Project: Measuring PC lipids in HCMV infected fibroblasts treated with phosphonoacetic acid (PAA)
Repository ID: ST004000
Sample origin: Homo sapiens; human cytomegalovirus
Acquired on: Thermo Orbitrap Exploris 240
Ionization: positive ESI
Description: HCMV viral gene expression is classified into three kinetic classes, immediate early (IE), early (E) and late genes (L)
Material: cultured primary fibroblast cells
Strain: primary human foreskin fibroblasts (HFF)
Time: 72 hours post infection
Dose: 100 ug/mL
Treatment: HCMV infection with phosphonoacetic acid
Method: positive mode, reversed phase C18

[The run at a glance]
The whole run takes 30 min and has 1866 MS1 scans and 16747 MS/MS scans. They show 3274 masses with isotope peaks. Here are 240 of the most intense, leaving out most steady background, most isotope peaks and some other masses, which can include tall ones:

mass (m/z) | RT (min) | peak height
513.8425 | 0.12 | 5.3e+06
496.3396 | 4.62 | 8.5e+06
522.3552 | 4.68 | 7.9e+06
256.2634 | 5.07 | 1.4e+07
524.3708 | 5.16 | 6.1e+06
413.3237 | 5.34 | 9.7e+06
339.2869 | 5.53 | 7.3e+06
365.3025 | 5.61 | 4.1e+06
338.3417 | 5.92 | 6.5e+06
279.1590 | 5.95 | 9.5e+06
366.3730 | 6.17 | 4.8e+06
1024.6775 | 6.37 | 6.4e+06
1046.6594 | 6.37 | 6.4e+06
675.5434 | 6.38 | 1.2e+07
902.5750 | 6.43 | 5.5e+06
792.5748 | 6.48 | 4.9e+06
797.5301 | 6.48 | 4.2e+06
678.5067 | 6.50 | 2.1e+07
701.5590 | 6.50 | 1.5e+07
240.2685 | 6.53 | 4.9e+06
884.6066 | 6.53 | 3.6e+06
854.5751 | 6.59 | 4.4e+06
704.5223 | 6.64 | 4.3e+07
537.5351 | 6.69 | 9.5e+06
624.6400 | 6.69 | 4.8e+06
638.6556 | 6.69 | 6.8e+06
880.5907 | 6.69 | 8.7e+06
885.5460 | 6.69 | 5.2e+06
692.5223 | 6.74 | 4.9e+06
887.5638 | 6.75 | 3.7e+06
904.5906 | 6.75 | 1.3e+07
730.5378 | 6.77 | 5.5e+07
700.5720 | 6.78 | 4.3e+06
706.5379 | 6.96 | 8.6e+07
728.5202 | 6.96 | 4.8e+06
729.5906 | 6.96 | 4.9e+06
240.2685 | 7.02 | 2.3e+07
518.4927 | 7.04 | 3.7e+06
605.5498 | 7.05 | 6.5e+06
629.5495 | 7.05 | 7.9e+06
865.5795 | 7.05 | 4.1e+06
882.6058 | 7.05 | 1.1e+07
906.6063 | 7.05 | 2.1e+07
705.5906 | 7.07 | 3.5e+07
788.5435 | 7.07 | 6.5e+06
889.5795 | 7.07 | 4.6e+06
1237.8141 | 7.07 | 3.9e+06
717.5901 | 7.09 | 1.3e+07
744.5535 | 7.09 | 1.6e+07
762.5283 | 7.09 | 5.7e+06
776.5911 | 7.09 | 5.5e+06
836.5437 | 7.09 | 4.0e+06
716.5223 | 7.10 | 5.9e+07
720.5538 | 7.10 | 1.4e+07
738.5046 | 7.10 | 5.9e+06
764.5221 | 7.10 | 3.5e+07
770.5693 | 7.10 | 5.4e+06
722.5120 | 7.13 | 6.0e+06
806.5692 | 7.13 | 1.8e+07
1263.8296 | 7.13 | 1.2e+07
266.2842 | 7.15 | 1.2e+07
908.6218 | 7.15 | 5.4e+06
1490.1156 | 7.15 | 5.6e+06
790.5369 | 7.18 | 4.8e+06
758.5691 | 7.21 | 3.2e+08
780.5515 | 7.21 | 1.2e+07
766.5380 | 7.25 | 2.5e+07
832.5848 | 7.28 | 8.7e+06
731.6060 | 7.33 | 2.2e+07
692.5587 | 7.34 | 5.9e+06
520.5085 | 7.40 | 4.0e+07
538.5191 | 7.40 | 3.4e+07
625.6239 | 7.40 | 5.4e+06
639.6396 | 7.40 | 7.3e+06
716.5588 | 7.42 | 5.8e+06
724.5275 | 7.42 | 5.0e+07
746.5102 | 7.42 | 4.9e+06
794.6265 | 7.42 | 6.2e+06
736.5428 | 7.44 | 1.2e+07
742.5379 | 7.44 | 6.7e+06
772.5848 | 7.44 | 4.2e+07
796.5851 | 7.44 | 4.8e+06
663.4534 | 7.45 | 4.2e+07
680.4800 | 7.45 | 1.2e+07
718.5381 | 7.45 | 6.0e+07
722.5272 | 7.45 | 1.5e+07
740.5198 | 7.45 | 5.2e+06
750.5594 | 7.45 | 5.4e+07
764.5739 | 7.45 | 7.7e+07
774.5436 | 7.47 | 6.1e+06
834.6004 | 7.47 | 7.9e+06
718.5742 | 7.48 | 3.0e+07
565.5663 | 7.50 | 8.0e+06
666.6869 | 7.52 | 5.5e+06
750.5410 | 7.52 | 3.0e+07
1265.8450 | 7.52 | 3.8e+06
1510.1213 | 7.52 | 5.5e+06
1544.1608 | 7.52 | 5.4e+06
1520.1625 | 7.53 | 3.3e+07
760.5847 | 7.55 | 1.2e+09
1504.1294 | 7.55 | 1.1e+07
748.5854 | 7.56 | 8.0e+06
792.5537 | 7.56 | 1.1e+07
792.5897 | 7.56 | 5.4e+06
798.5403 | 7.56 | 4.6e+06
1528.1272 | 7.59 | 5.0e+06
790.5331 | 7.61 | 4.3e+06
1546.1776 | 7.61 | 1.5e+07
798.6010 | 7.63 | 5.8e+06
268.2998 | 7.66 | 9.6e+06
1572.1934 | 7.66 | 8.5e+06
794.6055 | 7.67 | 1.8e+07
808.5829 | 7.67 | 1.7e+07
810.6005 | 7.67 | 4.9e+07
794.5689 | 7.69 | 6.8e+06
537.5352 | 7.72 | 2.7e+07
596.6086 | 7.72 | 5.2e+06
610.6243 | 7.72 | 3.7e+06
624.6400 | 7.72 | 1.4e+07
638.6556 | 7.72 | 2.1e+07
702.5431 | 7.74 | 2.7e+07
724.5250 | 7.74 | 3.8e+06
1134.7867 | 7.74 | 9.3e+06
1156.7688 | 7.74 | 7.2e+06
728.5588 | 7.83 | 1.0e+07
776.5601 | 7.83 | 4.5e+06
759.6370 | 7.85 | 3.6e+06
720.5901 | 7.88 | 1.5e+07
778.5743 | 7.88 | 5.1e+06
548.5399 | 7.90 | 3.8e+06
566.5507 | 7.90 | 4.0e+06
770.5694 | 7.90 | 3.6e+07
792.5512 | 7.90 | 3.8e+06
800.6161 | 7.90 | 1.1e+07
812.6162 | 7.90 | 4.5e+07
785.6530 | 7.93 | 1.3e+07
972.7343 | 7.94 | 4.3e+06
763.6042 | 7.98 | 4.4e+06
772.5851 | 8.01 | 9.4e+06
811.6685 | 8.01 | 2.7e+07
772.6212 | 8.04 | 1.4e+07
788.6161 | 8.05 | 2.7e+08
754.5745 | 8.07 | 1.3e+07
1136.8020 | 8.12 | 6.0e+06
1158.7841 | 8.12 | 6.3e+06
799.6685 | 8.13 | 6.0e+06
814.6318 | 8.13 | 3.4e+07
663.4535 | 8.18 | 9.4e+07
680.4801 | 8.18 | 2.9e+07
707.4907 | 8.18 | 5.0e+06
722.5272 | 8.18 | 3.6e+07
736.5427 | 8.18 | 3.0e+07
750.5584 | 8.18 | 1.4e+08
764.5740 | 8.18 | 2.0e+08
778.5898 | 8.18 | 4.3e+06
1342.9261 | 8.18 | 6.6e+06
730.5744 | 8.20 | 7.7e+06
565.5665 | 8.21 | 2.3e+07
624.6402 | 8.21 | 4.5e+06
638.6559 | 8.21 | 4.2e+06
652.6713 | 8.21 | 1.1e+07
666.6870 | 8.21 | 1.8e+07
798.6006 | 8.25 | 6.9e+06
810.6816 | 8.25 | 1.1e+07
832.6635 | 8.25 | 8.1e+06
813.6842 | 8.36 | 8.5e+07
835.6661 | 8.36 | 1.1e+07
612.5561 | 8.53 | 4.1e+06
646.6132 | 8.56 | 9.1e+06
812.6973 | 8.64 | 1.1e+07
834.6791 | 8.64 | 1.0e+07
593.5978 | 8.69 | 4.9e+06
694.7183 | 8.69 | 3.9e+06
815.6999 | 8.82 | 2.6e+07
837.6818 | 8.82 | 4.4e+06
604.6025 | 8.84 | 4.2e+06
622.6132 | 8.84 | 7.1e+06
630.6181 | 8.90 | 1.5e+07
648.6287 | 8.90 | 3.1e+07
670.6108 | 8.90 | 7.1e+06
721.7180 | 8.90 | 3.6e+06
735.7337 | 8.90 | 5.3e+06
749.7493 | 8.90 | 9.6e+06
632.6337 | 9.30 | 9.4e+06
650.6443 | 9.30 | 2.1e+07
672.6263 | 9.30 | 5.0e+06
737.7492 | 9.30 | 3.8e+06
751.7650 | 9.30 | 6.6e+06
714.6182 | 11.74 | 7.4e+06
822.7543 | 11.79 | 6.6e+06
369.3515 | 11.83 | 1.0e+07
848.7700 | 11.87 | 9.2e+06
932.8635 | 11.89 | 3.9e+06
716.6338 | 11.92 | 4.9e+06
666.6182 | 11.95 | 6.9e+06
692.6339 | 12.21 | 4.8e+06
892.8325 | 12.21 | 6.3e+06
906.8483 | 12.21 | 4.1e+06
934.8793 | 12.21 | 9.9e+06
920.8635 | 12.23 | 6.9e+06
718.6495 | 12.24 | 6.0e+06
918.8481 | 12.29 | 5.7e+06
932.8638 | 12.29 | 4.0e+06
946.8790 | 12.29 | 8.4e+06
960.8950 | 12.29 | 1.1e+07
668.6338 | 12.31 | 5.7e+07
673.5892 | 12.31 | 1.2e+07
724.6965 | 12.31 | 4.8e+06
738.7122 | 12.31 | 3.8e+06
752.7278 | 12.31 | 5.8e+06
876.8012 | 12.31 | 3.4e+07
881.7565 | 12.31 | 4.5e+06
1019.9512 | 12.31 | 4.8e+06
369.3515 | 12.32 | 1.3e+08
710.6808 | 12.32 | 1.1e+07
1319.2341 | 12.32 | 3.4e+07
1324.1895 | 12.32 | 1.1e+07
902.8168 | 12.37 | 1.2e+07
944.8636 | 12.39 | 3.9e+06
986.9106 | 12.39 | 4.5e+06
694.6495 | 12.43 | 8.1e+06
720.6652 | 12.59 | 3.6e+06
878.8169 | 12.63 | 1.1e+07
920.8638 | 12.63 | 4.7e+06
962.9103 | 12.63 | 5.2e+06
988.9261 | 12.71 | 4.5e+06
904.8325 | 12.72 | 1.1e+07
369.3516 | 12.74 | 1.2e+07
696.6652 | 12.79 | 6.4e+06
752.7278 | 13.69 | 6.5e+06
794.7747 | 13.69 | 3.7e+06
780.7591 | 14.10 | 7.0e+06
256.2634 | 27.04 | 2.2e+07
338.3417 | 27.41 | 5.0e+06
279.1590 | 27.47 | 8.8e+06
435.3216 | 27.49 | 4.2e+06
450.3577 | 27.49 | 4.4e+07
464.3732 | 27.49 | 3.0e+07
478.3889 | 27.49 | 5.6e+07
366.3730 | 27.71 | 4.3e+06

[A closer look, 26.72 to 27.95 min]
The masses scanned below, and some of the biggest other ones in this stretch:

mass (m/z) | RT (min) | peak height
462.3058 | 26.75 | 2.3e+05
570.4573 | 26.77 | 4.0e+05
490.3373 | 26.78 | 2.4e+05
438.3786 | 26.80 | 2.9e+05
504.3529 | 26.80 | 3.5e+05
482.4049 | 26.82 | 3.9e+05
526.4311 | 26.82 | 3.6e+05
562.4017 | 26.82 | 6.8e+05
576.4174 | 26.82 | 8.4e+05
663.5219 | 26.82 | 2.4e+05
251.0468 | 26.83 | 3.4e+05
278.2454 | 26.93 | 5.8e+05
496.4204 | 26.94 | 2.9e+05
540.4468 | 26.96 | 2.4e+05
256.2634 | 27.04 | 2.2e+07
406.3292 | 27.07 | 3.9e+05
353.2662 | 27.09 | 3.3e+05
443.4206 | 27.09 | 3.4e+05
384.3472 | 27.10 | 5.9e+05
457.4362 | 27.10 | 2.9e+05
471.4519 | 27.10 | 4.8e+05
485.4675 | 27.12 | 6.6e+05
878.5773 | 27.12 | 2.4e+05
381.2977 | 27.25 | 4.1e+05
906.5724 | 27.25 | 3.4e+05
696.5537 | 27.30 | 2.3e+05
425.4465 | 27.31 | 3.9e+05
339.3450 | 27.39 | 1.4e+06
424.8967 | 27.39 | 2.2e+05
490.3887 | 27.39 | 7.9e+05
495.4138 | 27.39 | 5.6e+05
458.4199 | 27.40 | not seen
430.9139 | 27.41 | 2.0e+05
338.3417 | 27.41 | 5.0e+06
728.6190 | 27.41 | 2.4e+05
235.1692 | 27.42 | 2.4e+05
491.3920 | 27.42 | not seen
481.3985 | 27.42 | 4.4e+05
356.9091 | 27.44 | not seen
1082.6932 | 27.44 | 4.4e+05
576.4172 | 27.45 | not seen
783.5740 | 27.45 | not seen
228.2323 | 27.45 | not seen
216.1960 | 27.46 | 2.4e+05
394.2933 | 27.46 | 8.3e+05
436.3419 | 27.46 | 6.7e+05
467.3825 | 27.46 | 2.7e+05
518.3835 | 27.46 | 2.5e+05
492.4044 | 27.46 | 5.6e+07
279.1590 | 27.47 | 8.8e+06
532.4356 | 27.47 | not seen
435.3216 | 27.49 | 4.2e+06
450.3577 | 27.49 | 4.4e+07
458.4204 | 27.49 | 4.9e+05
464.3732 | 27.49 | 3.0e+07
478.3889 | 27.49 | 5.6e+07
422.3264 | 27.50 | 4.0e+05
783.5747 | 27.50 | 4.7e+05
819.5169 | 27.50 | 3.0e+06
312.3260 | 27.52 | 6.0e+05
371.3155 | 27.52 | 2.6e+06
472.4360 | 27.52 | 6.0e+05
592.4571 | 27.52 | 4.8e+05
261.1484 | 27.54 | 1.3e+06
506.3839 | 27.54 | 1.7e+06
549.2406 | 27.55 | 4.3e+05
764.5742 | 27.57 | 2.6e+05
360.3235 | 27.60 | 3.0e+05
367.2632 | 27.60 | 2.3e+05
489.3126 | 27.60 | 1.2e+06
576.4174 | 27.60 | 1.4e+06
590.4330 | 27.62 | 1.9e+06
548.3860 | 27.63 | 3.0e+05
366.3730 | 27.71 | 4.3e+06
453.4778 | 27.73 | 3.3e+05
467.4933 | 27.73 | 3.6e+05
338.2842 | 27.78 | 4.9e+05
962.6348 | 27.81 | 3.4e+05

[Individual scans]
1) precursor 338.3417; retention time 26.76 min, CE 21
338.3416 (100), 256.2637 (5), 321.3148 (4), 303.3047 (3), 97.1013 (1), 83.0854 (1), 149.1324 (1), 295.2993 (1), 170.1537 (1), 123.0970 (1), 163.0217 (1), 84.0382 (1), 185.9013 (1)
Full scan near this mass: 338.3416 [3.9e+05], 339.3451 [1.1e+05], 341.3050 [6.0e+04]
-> Likely the lipid FA 22:1 amide (C22H43NO, [M+H]+).
Peak assignments:
  338.3416 = precursor
  321.3148 = C22H41O+ loss of NH3
  303.3047 = C22H39+ loss of H2O + NH3
  295.2993 = C20H39O+ loss of C2H5N
  256.2637 = C16H34NO+ loss of C6H10
  170.1537 = C10H20NO+
  149.1324 = C11H17+
  97.1013 = C7H13+
  83.0854 = C6H11+

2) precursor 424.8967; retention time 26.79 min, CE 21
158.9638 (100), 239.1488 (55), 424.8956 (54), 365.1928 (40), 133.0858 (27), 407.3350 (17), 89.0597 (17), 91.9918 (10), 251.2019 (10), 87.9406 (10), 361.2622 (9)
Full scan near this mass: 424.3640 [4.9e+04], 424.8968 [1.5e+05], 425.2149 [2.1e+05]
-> Not annotated. The spectrum may be mixed.

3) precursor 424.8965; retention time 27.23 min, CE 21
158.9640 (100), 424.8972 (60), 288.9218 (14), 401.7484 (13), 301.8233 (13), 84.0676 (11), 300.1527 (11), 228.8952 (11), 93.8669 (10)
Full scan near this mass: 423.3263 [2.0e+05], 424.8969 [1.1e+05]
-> Likely inorganic or metal-containing ion.

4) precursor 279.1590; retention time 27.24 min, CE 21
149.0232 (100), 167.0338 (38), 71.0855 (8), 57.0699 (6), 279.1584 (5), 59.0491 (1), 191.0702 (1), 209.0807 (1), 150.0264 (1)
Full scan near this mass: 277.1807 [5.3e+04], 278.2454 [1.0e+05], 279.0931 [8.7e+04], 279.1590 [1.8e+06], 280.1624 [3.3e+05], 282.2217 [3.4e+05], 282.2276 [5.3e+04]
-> Tentatively MEHP, CCCCC(CC)COC(=O)c1ccccc1C(=O)O (C16H22O4, [M+H]+). Likely class: Benzene and substituted derivatives.
Ranked candidates for C16H22O4 [M+H]+:
  0.67 MEHP, CCCCC(CC)COC(=O)c1ccccc1C(=O)O
  0.04 Octyl hydrogen phthalate, CCCCCCCCOC(=O)c1ccccc1C(=O)O
  0.29 something else
Peak assignments:
  279.1584 = precursor
  167.0338 = C8H7O4+
  149.0232 = C8H5O3+
  71.0855 = C5H11+
  57.0699 = C4H9+

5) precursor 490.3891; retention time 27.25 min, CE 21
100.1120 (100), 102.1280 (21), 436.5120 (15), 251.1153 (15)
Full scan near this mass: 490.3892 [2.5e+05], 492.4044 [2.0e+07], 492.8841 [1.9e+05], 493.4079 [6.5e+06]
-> Tentative composition C30H52NO4+. Likely class: Steroids and steroid derivatives.
Peak assignments:
  251.1153 = C13H17NO4+•
  102.1280 = C6H16N+
  100.1120 = C6H14N+

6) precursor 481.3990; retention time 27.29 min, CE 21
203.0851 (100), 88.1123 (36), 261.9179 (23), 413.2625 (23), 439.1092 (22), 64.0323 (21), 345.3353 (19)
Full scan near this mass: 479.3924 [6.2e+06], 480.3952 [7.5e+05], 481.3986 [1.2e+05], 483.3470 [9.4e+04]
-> Tentative composition C28H53N2O4+. This ion alone may not settle the call.

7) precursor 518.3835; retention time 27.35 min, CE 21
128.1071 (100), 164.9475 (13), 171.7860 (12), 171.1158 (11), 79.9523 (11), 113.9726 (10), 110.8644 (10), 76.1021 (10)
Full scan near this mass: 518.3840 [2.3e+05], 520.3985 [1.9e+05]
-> Tentative composition C31H52NO5+. This scan alone may not settle the call.
Peak assignments:
  171.1158 = C13H15+
  128.1071 = C7H14NO+

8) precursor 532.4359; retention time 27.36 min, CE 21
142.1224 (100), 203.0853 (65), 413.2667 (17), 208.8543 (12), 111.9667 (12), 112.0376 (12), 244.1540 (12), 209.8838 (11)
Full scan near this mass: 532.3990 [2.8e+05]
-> Ranked ion formulas (unconfirmed): C33H58NO4+ 0.74. Assuming C33H58NO4+: assigned ions: 244.1540 C12H22NO4+, 203.0853 C16H11+, 142.1224 C8H16NO+.

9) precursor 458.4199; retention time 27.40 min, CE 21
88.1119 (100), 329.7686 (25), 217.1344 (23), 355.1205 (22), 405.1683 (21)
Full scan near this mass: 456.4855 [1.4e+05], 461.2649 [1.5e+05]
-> Tentative composition C27H56NO4+. This scan alone may not settle the call.
Peak assignments:
  88.1119 = C5H14N+

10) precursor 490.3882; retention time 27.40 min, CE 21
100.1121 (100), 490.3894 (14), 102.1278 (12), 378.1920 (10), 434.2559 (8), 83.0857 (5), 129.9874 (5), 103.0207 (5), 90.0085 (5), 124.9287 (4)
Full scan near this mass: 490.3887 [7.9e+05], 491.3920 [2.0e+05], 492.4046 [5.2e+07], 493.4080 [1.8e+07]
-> Tentative composition C30H52NO4+. Likely class: Steroids and steroid derivatives.
Ranked candidates for C30H51NO4 [M+H]+:
  0.12 CCCCCCNC(=O)CCC(C)C1CCC2C3C(O)CC4CC(O)CCC4(C)C3CC(=O)C12C (in silico)
  0.05 CC(CCC(=O)NC1CCCCC1)C1CCC2C3C(O)CC4CC(O)CCC4(C)C3CC(O)C12C
  0.83 something else
Peak assignments:
  490.3894 = precursor
  102.1278 = C6H16N+
  100.1121 = C6H14N+
  83.0857 = C6H11+

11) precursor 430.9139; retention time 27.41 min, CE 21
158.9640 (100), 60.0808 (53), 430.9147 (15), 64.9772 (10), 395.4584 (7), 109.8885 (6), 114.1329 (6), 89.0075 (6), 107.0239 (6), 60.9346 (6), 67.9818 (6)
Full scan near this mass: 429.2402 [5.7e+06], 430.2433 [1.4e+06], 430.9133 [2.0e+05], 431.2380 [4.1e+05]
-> Likely salt cluster ion. The spectrum may be mixed.

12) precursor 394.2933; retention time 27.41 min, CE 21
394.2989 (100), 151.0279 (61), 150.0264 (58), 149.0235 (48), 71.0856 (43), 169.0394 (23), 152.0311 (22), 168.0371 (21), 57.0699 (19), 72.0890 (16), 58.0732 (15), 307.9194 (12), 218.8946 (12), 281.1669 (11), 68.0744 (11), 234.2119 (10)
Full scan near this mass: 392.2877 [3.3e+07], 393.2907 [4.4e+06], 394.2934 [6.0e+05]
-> Unknown.

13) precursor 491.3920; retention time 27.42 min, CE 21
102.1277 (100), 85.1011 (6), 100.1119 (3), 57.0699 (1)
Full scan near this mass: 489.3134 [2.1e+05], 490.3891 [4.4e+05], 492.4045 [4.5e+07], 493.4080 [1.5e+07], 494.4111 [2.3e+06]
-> Tentative composition C30H52NO4+. The selected precursor is its M+1 isotope peak.

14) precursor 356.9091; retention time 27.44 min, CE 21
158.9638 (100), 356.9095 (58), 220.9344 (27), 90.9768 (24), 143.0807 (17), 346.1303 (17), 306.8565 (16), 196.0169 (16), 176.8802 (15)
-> Likely inorganic or metal-containing ion.

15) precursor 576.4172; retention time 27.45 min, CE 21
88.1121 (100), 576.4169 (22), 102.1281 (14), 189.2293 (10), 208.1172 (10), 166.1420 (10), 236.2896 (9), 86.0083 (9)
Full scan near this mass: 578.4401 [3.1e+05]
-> Unknown.

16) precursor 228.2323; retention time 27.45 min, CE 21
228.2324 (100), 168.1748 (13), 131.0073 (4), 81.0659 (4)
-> C14H30NO+; most likely C14H29NO as [M+H]+. No structure assigned.
Peak assignments:
  228.2324 = precursor
  168.1748 = C11H22N+ loss of C3H8O

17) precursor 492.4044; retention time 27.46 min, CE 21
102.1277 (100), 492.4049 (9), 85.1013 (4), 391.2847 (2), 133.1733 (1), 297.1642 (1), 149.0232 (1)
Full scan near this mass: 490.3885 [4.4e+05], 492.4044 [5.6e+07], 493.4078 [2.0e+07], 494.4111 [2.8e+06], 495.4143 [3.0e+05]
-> Tentatively CCCCCCNC(=O)CCC(C)C1CCC2C3C(O)CC4CC(O)CCC4(C)C3CC(O)C12C (C30H53NO4, [M+H]+).
Ranked candidates for C30H53NO4 [M+H]+:
  0.51 CCCCCCNC(=O)CCC(C)C1CCC2C3C(O)CC4CC(O)CCC4(C)C3CC(O)C12C
  0.04 CCCCCCNC(=O)CCC(C)C1CCC2C3C(O)C(O)C4CC(O)CCC4(C)C3CCC12C (in silico)
  0.45 something else
Peak assignments:
  492.4049 = precursor
  102.1277 = C6H16N+

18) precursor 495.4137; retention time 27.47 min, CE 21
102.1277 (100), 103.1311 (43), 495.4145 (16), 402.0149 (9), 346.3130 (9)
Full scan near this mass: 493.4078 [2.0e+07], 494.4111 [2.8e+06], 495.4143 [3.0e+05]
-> Tentative composition C29H55N2O4+. This ion alone may not settle the call.
Peak assignments:
  495.4145 = precursor
  102.1277 = C6H16N+

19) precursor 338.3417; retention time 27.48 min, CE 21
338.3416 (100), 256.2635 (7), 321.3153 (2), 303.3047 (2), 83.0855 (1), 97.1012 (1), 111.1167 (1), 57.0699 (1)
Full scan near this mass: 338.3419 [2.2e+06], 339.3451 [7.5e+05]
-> C22H44NO+; most likely C22H43NO as [M+H]+. No structure assigned.
Ranked candidates for C22H43NO [M+H]+:
  0.11 N-cyclohexylhexadecanamide, CCCCCCCCCCCCCCCC(=O)NC1CCCCC1
  0.89 something else
Peak assignments:
  338.3416 = precursor
  321.3153 = C22H41O+ loss of NH3
  303.3047 = C22H39+ loss of H2O + NH3
  256.2635 = C16H34NO+ loss of C6H10
  111.1167 = C8H15+
  97.1012 = C7H13+
  83.0855 = C6H11+
  57.0699 = C4H9+

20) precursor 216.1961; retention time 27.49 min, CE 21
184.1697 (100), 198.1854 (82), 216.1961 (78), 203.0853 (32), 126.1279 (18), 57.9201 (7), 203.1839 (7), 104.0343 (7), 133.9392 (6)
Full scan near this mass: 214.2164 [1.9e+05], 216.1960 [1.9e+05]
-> C12H26NO2+; most likely C12H25NO2 as [M+H]+. No structure assigned.
Peak assignments:
  216.1961 = precursor
  198.1854 = C12H24NO+ loss of H2O
  184.1697 = C11H22NO+ loss of CH4O
  126.1279 = C8H16N+ loss of C4H10O2

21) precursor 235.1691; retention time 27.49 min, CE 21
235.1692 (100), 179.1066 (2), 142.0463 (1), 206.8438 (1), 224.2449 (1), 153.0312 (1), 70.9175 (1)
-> C15H23O2+; most likely C15H22O2 as [M+H]+. No structure assigned.

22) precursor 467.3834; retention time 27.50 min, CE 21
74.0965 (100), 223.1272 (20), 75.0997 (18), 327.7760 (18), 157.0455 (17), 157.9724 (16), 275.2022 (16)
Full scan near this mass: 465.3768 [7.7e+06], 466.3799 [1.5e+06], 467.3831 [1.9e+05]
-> Tentative composition C27H51N2O4+. This ion alone may not settle the call. Some main peaks are unassigned, so the spectrum may be mixed.

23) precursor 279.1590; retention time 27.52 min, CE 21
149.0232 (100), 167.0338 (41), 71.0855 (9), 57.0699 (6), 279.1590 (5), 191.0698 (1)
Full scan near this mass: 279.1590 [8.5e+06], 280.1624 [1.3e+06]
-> Tentatively MEHP, CCCCC(CC)COC(=O)c1ccccc1C(=O)O (C16H22O4, [M+H]+). Likely class: Benzene and substituted derivatives.
Ranked candidates for C16H22O4 [M+H]+:
  0.67 MEHP, CCCCC(CC)COC(=O)c1ccccc1C(=O)O
  0.04 Octyl hydrogen phthalate, CCCCCCCCOC(=O)c1ccccc1C(=O)O
  0.29 something else
Peak assignments:
  279.1590 = precursor
  167.0338 = C8H7O4+
  149.0232 = C8H5O3+
  71.0855 = C5H11+
  57.0699 = C4H9+

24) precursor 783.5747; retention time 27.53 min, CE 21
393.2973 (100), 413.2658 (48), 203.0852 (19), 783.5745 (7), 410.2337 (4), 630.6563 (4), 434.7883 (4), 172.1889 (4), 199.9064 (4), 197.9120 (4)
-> C46H80NaO8+; most likely C46H80O8 as [M+Na]+. No structure assigned.
Peak assignments:
  783.5745 = precursor
  413.2658 = C24H38NaO4+
  393.2973 = C22H42NaO4+
  203.0852 = C16H11+

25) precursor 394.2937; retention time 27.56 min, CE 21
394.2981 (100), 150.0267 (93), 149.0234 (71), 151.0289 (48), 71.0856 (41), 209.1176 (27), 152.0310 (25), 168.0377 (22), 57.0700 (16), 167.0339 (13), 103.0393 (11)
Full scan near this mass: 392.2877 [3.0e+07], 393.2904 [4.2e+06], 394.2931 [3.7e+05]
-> No confident match or formula.

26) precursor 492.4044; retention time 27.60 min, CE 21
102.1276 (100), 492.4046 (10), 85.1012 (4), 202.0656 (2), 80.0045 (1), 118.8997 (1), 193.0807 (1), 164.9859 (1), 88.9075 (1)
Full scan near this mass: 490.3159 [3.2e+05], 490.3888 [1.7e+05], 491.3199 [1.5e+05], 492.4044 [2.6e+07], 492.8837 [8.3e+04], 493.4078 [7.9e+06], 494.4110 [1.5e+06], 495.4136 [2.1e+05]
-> [M+H]+ of C30H53NO4; a weak lead is CCCCCCNC(=O)CCC(C)C1CCC2C3C(O)CC4CC(O)CCC4(C)C3CC(O)C12C or something close to it. This scan alone may not settle the call.
Ranked candidates for C30H53NO4 [M+H]+:
  0.30 CCCCCCNC(=O)CCC(C)C1CCC2C3C(O)CC4CC(O)CCC4(C)C3CC(O)C12C
  0.03 CCCCCCNC(=O)CCC(C)C1CCC2C3C(O)C(O)C4CC(O)CCC4(C)C3CCC12C (in silico)
  0.67 something else
Peak assignments:
  492.4046 = precursor
  102.1276 = C6H16N+
  85.1012 = C6H13+

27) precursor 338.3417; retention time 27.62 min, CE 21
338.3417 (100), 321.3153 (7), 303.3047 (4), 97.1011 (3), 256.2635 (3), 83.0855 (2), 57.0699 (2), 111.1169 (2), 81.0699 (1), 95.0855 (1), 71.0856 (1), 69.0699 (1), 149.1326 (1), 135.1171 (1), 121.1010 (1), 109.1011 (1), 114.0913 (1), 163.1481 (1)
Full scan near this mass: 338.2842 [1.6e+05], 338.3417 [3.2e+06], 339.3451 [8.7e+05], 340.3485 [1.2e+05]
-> C22H44NO+; most likely C22H43NO as [M+H]+. No structure assigned. Likely class: Fatty Acyls.
Peak assignments:
  338.3417 = precursor
  321.3153 = C22H41O+ loss of NH3
  303.3047 = C22H39+ loss of H2O + NH3
  256.2635 = C16H34NO+ loss of C6H10
  163.1481 = C12H19+
  149.1326 = C11H17+
  135.1171 = C10H15+
  121.1010 = C9H13+
  114.0913 = C6H12NO+
  111.1169 = C8H15+
  109.1011 = C8H13+
  97.1011 = C7H13+
  95.0855 = C7H11+
  83.0855 = C6H11+
  81.0699 = C6H9+
  71.0856 = C5H11+
  69.0699 = C5H9+
  57.0699 = C4H9+

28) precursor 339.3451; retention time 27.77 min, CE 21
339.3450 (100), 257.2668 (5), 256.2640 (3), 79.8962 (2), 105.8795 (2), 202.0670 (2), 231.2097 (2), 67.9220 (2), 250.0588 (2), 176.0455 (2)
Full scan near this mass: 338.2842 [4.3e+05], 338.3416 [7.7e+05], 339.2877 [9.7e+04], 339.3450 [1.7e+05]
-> Composition C22H44NO+; not identified further. The selected precursor is its M+1 isotope peak.

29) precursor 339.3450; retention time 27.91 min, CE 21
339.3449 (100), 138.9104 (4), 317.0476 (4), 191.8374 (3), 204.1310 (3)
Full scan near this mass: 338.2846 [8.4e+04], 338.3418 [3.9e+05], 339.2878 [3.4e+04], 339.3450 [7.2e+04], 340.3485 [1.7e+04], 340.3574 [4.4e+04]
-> Composition C22H44NO+; not identified further. The selected precursor is its M+1 isotope peak.

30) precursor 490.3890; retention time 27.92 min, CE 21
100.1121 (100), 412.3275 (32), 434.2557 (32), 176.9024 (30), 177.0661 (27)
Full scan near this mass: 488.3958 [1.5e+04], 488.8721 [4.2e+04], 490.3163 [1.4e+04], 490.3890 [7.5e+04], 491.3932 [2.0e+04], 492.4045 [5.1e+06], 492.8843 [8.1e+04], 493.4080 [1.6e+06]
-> Tentative composition C30H52NO4+.

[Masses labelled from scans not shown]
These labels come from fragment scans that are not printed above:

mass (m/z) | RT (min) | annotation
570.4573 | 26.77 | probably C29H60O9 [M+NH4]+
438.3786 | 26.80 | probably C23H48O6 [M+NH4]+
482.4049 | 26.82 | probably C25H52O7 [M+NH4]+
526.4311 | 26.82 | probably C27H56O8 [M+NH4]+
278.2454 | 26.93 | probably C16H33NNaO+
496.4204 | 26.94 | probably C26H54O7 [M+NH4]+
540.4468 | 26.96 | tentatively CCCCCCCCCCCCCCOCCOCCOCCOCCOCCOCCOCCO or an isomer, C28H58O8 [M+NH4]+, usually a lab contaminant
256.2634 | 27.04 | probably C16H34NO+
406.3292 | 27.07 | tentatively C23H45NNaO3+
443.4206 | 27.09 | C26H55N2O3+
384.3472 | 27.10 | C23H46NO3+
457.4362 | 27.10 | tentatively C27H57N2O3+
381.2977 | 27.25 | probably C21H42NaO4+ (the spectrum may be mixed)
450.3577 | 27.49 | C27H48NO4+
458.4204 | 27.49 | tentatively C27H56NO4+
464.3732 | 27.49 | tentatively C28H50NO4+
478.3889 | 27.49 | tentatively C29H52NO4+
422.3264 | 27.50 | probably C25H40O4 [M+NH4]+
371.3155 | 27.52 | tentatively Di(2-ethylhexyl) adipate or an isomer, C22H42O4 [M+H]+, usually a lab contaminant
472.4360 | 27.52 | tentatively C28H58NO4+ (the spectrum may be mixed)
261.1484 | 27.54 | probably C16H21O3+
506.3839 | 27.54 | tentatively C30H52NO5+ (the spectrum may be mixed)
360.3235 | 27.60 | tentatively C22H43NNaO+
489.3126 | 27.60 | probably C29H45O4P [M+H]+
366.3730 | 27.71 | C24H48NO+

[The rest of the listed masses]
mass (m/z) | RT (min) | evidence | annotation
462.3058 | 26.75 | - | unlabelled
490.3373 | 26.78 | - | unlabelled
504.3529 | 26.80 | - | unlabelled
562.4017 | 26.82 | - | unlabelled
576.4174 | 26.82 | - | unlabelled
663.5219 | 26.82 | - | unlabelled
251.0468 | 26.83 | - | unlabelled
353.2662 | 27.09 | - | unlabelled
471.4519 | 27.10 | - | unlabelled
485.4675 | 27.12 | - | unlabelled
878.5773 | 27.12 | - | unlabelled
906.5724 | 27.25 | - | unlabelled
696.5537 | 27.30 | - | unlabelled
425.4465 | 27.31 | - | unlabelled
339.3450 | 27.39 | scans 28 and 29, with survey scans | probably an isotope peak of 338.3417
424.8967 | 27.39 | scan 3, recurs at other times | probably an inorganic or metal-containing ion (perhaps background, or a peak's tail)
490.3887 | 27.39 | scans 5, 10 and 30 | tentatively C30H52NO4+
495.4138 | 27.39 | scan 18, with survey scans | probably an isotope peak of 493.4079, and not the ion that its scan alone suggests
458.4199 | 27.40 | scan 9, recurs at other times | tentatively C27H56NO4+ (not in the survey scan, so doubtful) (perhaps background, or a peak's tail)
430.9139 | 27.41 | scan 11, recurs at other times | probably a salt cluster ion (perhaps background, or a peak's tail)
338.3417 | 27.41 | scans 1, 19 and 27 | likely FA 22:1 amide, C22H43NO [M+H]+, usually a lab contaminant
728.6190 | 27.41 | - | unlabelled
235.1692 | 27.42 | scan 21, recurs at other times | probably C15H22O2 [M+H]+ (perhaps background, or a peak's tail)
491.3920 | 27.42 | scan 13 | perhaps an isotope peak of C30H52NO4+ (not in the survey scan, so doubtful)
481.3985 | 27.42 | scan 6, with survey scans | probably an isotope peak of 478.3889, and not the ion that its scan alone suggests
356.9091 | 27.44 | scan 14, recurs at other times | probably an inorganic or metal-containing ion (not in the survey scan, so doubtful) (perhaps background, or a peak's tail)
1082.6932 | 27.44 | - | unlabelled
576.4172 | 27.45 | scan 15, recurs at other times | unlabelled (perhaps background, or a peak's tail)
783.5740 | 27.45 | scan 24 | probably C46H80O8 [M+Na]+ (not in the survey scan, so doubtful)
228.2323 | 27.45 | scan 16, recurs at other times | probably C14H29NO [M+H]+ (not in the survey scan, so doubtful) (perhaps background, or a peak's tail)
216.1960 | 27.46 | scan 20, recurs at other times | probably C12H25NO2 [M+H]+ (perhaps background, or a peak's tail)
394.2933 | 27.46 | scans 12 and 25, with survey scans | probably an isotope peak of 391.2842
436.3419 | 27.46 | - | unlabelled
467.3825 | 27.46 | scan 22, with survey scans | probably an isotope peak of 464.3732, and not the ion that its scan alone suggests
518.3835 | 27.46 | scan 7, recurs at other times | tentatively C31H52NO5+ (perhaps background, or a peak's tail)
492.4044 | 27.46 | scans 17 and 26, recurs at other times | tentatively CCCCCCNC(=O)CCC(C)C1CCC2C3C(O)CC4CC(O)CCC4(C)C3CC(O)C12C, C30H53NO4 [M+H]+ (perhaps background, or a peak's tail)
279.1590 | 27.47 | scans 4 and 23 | tentatively MEHP, C16H22O4 [M+H]+, usually a lab contaminant
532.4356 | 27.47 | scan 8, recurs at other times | unlabelled (perhaps background, or a peak's tail)
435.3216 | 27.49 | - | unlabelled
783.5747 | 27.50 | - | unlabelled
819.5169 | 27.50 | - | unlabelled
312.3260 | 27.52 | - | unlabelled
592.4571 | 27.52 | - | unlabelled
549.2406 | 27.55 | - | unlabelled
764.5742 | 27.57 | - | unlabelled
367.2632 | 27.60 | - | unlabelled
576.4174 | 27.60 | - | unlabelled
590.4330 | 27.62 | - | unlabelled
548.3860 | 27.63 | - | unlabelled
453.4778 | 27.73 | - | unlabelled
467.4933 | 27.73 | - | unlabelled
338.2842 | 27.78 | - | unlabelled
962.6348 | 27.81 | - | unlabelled